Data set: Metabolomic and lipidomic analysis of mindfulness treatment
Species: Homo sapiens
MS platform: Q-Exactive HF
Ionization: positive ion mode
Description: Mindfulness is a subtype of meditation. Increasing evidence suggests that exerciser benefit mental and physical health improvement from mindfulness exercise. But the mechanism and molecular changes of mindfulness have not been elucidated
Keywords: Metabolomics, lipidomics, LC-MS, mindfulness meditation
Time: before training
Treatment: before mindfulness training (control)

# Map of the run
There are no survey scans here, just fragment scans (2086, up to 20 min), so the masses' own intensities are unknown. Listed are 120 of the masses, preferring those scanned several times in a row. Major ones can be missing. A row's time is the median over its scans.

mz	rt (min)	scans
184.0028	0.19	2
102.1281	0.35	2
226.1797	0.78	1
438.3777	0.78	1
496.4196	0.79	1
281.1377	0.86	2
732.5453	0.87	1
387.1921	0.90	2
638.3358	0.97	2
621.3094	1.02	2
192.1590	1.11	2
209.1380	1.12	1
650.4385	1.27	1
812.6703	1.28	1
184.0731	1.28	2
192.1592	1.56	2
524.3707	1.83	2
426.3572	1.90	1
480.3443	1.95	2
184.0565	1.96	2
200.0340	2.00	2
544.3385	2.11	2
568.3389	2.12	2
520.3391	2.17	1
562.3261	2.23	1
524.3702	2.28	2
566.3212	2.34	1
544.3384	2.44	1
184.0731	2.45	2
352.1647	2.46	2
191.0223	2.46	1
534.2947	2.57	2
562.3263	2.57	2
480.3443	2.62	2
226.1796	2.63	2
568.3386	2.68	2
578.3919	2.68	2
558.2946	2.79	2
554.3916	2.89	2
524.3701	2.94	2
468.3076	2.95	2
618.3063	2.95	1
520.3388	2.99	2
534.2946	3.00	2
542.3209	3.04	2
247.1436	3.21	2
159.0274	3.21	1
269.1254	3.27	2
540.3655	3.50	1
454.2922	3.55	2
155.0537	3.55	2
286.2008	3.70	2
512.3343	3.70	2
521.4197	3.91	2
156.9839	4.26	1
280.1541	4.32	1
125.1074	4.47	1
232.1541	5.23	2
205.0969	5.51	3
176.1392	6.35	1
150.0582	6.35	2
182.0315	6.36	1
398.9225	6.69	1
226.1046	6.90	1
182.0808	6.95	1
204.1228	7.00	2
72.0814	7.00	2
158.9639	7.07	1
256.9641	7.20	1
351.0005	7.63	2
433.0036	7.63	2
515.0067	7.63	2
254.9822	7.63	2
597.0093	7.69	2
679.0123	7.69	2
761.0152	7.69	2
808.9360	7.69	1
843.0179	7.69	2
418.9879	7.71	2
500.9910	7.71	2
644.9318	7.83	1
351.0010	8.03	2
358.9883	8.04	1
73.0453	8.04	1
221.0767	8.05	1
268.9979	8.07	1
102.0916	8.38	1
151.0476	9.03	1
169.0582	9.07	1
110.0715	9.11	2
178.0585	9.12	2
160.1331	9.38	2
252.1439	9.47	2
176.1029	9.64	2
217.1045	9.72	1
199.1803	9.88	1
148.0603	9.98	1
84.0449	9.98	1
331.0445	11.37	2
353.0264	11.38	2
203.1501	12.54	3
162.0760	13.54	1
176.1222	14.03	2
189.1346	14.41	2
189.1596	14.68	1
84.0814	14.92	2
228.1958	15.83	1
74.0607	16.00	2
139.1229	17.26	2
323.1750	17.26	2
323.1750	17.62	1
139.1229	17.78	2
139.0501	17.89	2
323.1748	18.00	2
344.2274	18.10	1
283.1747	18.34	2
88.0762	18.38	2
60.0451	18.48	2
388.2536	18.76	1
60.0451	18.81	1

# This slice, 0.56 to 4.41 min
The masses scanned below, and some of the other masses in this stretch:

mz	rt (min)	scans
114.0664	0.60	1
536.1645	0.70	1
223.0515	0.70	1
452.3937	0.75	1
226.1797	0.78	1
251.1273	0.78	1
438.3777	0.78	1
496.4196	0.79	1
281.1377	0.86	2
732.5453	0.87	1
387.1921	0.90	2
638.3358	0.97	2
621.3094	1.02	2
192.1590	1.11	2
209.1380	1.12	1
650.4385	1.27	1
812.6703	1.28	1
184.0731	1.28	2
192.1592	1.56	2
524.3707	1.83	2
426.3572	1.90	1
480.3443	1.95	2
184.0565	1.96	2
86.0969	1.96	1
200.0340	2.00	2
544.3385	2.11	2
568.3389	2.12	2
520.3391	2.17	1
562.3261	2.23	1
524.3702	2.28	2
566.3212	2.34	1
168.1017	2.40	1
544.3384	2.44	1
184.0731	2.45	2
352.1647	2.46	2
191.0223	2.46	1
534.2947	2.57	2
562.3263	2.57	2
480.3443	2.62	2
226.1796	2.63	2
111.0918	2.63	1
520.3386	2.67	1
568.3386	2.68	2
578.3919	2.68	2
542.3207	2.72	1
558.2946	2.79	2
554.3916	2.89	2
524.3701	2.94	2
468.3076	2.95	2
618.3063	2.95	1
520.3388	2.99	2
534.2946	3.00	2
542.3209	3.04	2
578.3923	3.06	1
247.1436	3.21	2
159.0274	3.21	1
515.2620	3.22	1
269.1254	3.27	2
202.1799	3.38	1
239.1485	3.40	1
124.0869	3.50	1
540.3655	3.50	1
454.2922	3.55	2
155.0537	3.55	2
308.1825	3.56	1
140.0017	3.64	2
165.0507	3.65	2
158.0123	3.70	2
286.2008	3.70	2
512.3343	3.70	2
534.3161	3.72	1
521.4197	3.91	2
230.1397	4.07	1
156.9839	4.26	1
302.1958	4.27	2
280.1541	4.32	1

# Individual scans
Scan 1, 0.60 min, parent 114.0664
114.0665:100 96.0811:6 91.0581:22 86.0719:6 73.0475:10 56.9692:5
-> Mass differences fit CO to 86.0719. No formula scored well. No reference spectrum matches.

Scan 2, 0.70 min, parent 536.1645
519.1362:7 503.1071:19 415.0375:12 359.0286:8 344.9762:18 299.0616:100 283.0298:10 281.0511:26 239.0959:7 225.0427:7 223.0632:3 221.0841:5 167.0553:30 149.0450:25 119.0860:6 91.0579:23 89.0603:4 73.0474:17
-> Fragments with one fitting formula: 149.0450 C5H9O5+, 119.0860 C9H11+. No formula scored well. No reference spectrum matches.

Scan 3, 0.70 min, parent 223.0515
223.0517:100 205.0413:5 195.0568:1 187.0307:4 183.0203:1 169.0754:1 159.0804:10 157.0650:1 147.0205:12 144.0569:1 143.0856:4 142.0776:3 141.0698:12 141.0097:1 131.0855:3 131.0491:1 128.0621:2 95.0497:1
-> Best ion formula, uncertain: C12H12ClO2+. The call may need more than this one scan.
Fragment ions: 95.0497: C6H7O+ loss of C6H5ClO; 128.0621: C10H8+•; 131.0491: C9H7O+ loss of C3H5ClO; 131.0855: C10H11+ loss of C2HClO2; 141.0097: C7H6ClO+ loss of C5H6O; 141.0698: C11H9+ loss of CH3ClO2; 142.0776: C11H10+•; 143.0856: C11H11+ loss of CHClO2; 147.0205: C6H8ClO2+ loss of C6H4; 157.0650: C11H9O+ loss of CH3ClO; 159.0804: C11H11O+ loss of CHClO; 187.0307: C12H8Cl+ loss of 2 H2O; 195.0568: C11H12ClO+ loss of CO; 205.0413: C12H10ClO+ loss of H2O; 223.0517: precursor

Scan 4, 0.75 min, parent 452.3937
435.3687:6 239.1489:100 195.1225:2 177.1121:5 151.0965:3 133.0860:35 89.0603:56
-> Likely CCCCCCCCCCCCCCOCCOCCOCCOCCOCCO or a close isomer (C24H50O6, [M+NH4]+).
Fragment ions: 239.1489: C10H23O6+; 435.3687: C24H51O6+ loss of NH3

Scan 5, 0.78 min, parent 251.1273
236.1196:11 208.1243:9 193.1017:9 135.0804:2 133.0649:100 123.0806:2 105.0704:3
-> Ion C14H19O4+, likely [M+H]+ of C14H18O4; structure open.
Fragment ions: 133.0649: C9H9O+ loss of C5H10O3

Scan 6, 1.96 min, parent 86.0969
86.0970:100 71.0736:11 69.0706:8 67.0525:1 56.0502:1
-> Best ion formula, uncertain: C5H12N+.
Fragment ions: 56.0502: C3H6N+ loss of C2H6; 69.0706: C5H9+ loss of NH3; 86.0970: precursor
Structure candidates, most likely first: 17% n,n,n-trimethylethenaminium, C=C[N+](C)(C)C as [M]+; 7% diethyl(methanidylidene)azanium, [CH-]=[N+](CC)CC as [M+H]+; 3% N-ethenyl-N-methylethanamine, C=CN(C)CC as [M+H]+; 73% none of these

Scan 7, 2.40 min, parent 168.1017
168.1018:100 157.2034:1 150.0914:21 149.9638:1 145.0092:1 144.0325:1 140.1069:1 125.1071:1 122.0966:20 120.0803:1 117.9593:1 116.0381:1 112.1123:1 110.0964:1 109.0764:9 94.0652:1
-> Ion formula C9H14NO2+; adduct and structure open.
Fragment ions: 110.0964: C7H12N+ loss of C2H2O2; 120.0803: C8H10N+ loss of CH4O2; 122.0966: C8H12N+ loss of CH2O2; 140.1069: C8H14NO+ loss of CO; 150.0914: C9H12NO+ loss of H2O; 168.1018: precursor

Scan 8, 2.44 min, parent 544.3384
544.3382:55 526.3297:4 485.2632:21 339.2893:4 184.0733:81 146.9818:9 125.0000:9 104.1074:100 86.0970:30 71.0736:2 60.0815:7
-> Fragments with one fitting formula: 104.1074 C5H14NO+, 86.0970 C5H12N+, 60.0815 C3H10N+. Formula candidates: C26H52NNaO7P+, score 0.30. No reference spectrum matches.

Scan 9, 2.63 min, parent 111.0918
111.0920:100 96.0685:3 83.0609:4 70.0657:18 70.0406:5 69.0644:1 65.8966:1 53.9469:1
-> Ion formula C6H11N2+; adduct and structure open.
Fragment ions: 70.0657: C4H8N+ loss of C2H3N; 83.0609: C4H7N2+ loss of C2H4; 111.0920: precursor

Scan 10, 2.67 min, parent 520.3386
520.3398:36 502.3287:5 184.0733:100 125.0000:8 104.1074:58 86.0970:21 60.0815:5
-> Fragments are those of a lysophosphatidylcholine. Mass fits LPC 18:2, C26H50NO7P, as [M+H]+.
Fragment ions: 60.0815: C3H10N+; 86.0970: C5H12N+; 104.1074: C5H14NO+; 125.0000: C2H6O4P+; 184.0733: C5H15NO4P+; 502.3287: C26H49NO6P+ loss of H2O; 520.3398: precursor

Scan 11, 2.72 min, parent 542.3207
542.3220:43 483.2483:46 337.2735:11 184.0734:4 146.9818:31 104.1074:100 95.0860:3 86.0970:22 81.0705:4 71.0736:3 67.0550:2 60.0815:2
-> Comes out with scan 10, and the two masses fit one molecule, C26H50NO7P, as [M+H]+ there and [M+Na]+ here. That would make the ion C26H50NNaO7P+.
Fragment ions: 86.0970: C5H12N+; 104.1074: C5H14NO+; 146.9818: C2H5NaO4P+; 483.2483: C23H41NaO7P+ loss of C3H9N; 542.3220: precursor

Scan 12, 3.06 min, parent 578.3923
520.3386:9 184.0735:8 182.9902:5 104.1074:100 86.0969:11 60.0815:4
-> Fragments with one fitting formula: 104.1074 C5H14NO+, 86.0969 C5H12N+. No formula scored well. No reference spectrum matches.

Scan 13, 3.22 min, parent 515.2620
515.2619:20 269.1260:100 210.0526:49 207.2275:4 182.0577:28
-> Best ion formula, uncertain: C28H36N4NaO4+.
Fragment ions: 182.0577: C10H9NNaO+; 515.2619: precursor

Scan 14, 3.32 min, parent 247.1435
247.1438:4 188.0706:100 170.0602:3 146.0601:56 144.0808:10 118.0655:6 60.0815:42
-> Level 2: Hypaphorine | C14H18N2O2 | [M+H]+ | C[N+](C)(C)C(Cc1c[nH]c2ccccc12)C(=O)[O-].
Fragment ions: 60.0815: C3H10N+ protonated trimethylamine; 118.0655: C8H8N+ loss of C6H11NO2; 144.0808: C10H10N+ loss of C4H9NO2; 146.0601: C9H8NO+ loss of C5H11NO; 170.0602: C11H8NO+; 188.0706: C11H10NO2+ loss of C3H9N; 247.1438: precursor

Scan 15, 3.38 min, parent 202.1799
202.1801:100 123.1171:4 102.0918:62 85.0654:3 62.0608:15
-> [M+H]+ of C11H23NO2; a weak lead is 4-Hydroxy-1-(2-hydroxyethyl)-2,2,6,6-tetramethylpiperidine, CC1(C)CC(O)CC(C)(C)N1CCO or something close to it.
Fragment ions: 62.0608: C2H8NO+ loss of C9H16O; 85.0654: C5H9O+ loss of C6H15NO; 102.0918: C5H12NO+ loss of C6H12O; 123.1171: C9H15+; 202.1801: precursor
Structure candidates for C11H23NO2 [M+H]+, most likely first: 39% 4-Hydroxy-1-(2-hydroxyethyl)-2,2,6,6-tetramethylpiperidine, CC1(C)CC(O)CC(C)(C)N1CCO; 4% 1-(2-hydroxyethyl)-2,2,5,6-tetramethylpiperidin-4-ol, CC1C(O)CC(C)(C)N(CCO)C1C; 4% 1-(2-hydroxyethyl)-2,2,5,5-tetramethylpiperidin-4-ol, CC1(C)CN(CCO)C(C)(C)CC1O; 53% none of these

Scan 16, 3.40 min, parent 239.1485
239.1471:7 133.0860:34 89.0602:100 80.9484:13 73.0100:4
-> Likely pentaethylene glycol, OCCOCCOCCOCCOCCO or a close isomer (C10H22O6, [M+H]+).
Fragment ions: 89.0602: C4H9O2+ loss of C6H14O4; 133.0860: C6H13O3+ loss of C4H10O3; 239.1471: precursor
Structure candidates for C10H22O6 [M+H]+, most likely first: 45% pentaethylene glycol, OCCOCCOCCOCCOCCO; 55% none of these

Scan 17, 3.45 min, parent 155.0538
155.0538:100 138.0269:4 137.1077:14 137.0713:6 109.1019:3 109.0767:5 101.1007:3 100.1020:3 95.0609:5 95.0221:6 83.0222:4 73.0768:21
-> Best ion formula, uncertain: C3H8N4NaO2+. The call may need more than this one scan.

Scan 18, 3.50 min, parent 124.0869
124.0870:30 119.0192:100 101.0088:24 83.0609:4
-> Best ion formula, uncertain: C6H10N3+. Possibly formed in the source. Much of the strong signal is not assigned to this ion.

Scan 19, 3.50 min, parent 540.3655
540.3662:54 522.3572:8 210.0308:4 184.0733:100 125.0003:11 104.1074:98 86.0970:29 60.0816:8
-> Ion C26H55NO8P+, likely [M+H]+ of C26H54NO8P; structure open.
Fragment ions: 60.0816: C3H10N+; 86.0970: C5H12N+; 104.1074: C5H14NO+; 125.0003: C2H6O4P+; 184.0733: C5H15NO4P+; 522.3572: C26H53NO7P+ loss of H2O; 540.3662: precursor

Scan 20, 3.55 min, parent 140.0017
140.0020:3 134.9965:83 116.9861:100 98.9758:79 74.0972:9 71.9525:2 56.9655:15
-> Likely inorganic or metal-containing ion.

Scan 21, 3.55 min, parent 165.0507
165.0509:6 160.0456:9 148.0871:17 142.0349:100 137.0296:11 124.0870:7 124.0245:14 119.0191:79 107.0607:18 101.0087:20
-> Probably not a sample metabolite as such: magnesium adduct ion, MgC6H9N2O2+.

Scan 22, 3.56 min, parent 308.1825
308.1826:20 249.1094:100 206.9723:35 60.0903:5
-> Best ion formula, uncertain: C15H27NNaO4+.

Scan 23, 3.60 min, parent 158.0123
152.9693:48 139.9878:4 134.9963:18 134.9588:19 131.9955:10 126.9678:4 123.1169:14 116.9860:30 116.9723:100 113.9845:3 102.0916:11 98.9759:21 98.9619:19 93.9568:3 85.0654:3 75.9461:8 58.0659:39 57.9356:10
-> Likely inorganic or metal-containing ion.

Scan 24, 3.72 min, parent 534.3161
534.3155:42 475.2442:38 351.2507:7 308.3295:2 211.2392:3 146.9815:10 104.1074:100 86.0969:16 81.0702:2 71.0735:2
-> A weak lead: LPC 16:0;O, C24H50NO8P, [M+Na]+.
Fragment ions: 86.0969: C5H12N+; 104.1074: C5H14NO+; 146.9815: C2H5NaO4P+; 351.2507: C19H36NaO4+ loss of C5H14NO4P; 475.2442: C21H41NaO8P+ loss of C3H9N; 534.3155: precursor

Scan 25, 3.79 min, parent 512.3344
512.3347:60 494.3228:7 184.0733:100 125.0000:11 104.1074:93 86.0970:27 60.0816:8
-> Comes out with scan 24, and together they fit one molecule, C24H50NO8P, as [M+Na]+ there and [M+H]+ here. A weak lead: LPC 16:0;O, C24H50NO8P, [M+H]+.
Fragment ions: 60.0816: C3H10N+; 86.0970: C5H12N+; 104.1074: C5H14NO+; 125.0000: C2H6O4P+; 184.0733: C5H15NO4P+; 512.3347: precursor

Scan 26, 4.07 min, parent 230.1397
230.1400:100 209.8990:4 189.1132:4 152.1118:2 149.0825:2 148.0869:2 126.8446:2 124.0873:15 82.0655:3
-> Ion formula C12H16N5+; adduct and structure open.
Fragment ions: 82.0655: C5H8N+ loss of C7H8N4; 124.0873: C6H10N3+ loss of C6H6N2; 148.0869: C8H10N3+ loss of C4H6N2; 149.0825: C7H9N4+ loss of C5H7N; 189.1132: C10H13N4+ loss of C2H3N; 230.1400: precursor

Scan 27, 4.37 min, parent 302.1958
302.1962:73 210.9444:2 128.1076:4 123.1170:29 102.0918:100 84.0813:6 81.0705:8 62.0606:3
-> Ion C15H28NO5+, likely [M+H]+ of C15H27NO5; structure open.
Fragment ions: 81.0705: C6H9+; 84.0813: C5H10N+; 102.0918: C5H12NO+; 123.1170: C9H15+ loss of C6H13NO5; 302.1962: precursor
Structure candidates for C15H27NO5 [M+H]+, most likely first: 60% CC1(C)CC(OC(=O)CCC(=O)O)CC(C)(C)N1CCO; 5% CC1(C)CC(O)CC(C)(C)N1CCOC(=O)CCC(=O)O; 4% CCON1C(C)(C)CC(OC(=O)CCC(=O)O)CC1(C)C; 3% CC(O)N1C(C)(C)CC(OC(=O)CCC(=O)O)CC1(C)C; 28% none of these

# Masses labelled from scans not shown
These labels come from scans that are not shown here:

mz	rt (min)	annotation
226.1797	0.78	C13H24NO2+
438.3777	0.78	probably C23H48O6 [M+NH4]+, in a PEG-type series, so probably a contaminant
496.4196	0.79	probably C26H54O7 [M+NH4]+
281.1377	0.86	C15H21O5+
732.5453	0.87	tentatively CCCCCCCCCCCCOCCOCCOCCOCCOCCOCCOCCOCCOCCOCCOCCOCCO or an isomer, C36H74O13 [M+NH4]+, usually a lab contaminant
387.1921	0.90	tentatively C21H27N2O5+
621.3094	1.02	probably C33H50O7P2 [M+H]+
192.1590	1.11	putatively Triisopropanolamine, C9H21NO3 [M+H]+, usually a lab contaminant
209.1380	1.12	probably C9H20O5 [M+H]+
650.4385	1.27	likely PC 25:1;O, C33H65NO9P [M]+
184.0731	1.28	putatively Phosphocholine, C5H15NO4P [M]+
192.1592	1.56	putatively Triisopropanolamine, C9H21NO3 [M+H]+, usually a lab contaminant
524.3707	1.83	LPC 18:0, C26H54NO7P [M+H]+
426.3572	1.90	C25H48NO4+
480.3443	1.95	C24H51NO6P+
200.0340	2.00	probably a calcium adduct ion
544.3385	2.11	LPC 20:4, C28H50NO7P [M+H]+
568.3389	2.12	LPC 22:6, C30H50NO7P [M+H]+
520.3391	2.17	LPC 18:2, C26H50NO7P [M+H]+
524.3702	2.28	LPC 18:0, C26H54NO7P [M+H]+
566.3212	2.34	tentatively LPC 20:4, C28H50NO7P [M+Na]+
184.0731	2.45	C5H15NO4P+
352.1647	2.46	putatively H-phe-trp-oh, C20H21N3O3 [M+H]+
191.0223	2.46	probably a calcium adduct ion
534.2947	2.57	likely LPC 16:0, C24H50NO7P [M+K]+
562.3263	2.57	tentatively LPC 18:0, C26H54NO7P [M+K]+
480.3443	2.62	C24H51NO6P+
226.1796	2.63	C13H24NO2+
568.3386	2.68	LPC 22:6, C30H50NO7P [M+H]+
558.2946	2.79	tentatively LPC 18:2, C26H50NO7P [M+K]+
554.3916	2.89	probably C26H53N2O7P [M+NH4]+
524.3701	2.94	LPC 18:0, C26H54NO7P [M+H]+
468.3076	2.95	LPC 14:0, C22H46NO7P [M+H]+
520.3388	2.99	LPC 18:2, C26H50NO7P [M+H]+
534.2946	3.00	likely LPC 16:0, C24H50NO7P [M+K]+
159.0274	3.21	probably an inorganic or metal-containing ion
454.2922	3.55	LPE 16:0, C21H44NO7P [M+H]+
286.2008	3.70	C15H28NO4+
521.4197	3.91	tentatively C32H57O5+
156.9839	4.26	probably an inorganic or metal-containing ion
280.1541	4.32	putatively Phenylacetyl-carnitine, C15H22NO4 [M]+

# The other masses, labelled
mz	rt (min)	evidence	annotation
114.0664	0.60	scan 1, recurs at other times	no label (perhaps background, or a peak's tail)
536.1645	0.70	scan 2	no label
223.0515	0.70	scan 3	tentatively C12H12ClO2+
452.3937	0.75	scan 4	likely CCCCCCCCCCCCCCOCCOCCOCCOCCOCCO or an isomer, C24H50O6 [M+NH4]+, usually a lab contaminant
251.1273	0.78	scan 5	probably C14H18O4 [M+H]+
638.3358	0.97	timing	probably [M+NH4]+ of the molecule that gives 621.3094 (C33H50O7P2)
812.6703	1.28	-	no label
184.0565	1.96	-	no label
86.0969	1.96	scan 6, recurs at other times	tentatively C5H12N+ (perhaps background, or a peak's tail)
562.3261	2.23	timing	probably [M+K]+ of the molecule that gives 524.3702 (LPC 18:0)
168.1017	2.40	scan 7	C9H14NO2+
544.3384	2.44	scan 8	no label
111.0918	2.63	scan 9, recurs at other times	C6H11N2+ (perhaps background, or a peak's tail)
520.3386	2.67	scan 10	LPC 18:2, C26H50NO7P [M+H]+
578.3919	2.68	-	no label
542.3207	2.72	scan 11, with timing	probably [M+Na]+ of the molecule that gives 520.3386 (LPC 18:2)
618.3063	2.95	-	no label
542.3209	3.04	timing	probably [M+Na]+ of the molecule that gives 520.3388 (LPC 18:2)
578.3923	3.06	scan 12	no label
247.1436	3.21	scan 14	putatively Hypaphorine, C14H18N2O2 [M+H]+
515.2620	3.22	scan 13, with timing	probably [2M+Na]+ of the molecule that gives 247.1436 (putatively Hypaphorine)
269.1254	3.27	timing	probably [M+Na]+ of the molecule that gives 247.1436 (putatively Hypaphorine)
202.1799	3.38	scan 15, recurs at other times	tentatively 4-Hydroxy-1-(2-hydroxyethyl)-2,2,6,6-tetramethylpiperidine or an isomer, C11H23NO2 [M+H]+, usually a lab contaminant (perhaps background, or a peak's tail)
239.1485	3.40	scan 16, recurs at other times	likely pentaethylene glycol or an isomer, C10H22O6 [M+H]+, usually a lab contaminant (perhaps background, or a peak's tail)
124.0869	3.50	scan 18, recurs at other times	tentatively C6H10N3+ (the spectrum may be mixed) (perhaps background, or a peak's tail)
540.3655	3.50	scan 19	probably C26H54NO8P [M+H]+
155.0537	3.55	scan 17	tentatively C3H8N4NaO2+
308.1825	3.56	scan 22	tentatively C15H27NNaO4+
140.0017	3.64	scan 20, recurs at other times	probably an inorganic or metal-containing ion (perhaps background, or a peak's tail)
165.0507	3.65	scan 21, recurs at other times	probably a magnesium adduct ion (perhaps background, or a peak's tail)
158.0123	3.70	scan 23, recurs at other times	probably an inorganic or metal-containing ion (perhaps background, or a peak's tail)
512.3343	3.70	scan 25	tentatively LPC 16:0;O, C24H50NO8P [M+H]+
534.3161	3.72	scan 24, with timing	probably [M+Na]+ of the molecule that gives 512.3343 (tentatively LPC 16:0;O)
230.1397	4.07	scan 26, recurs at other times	C12H16N5+ (perhaps background, or a peak's tail)
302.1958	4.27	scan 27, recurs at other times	probably C15H27NO5 [M+H]+ (perhaps background, or a peak's tail)

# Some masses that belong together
- At 1.02 min, 2 masses probably come from one molecule, C33H50O7P2: 621.3094 [M+H]+ and 638.3358 [M+NH4]+.
- At 2.28 min, 2 masses probably come from one molecule, LPC 18:0 (C26H54NO7P): 524.3702 [M+H]+ and 562.3261 [M+K]+.
- At 2.67 min, 2 masses probably come from one molecule, LPC 18:2 (C26H50NO7P): 520.3386 [M+H]+ and 542.3207 [M+Na]+.
- At 2.99 min, 2 masses probably come from one molecule, LPC 18:2 (C26H50NO7P): 520.3388 [M+H]+ and 542.3209 [M+Na]+.
- At 3.21 min, 3 masses probably come from one molecule, putatively Hypaphorine (C14H18N2O2): 247.1436 [M+H]+, 269.1254 [M+Na]+ and 515.2620 [2M+Na]+.
- At 3.70 min, 2 masses probably come from one molecule, tentatively LPC 16:0;O (C24H50NO8P): 512.3343 [M+H]+ and 534.3161 [M+Na]+.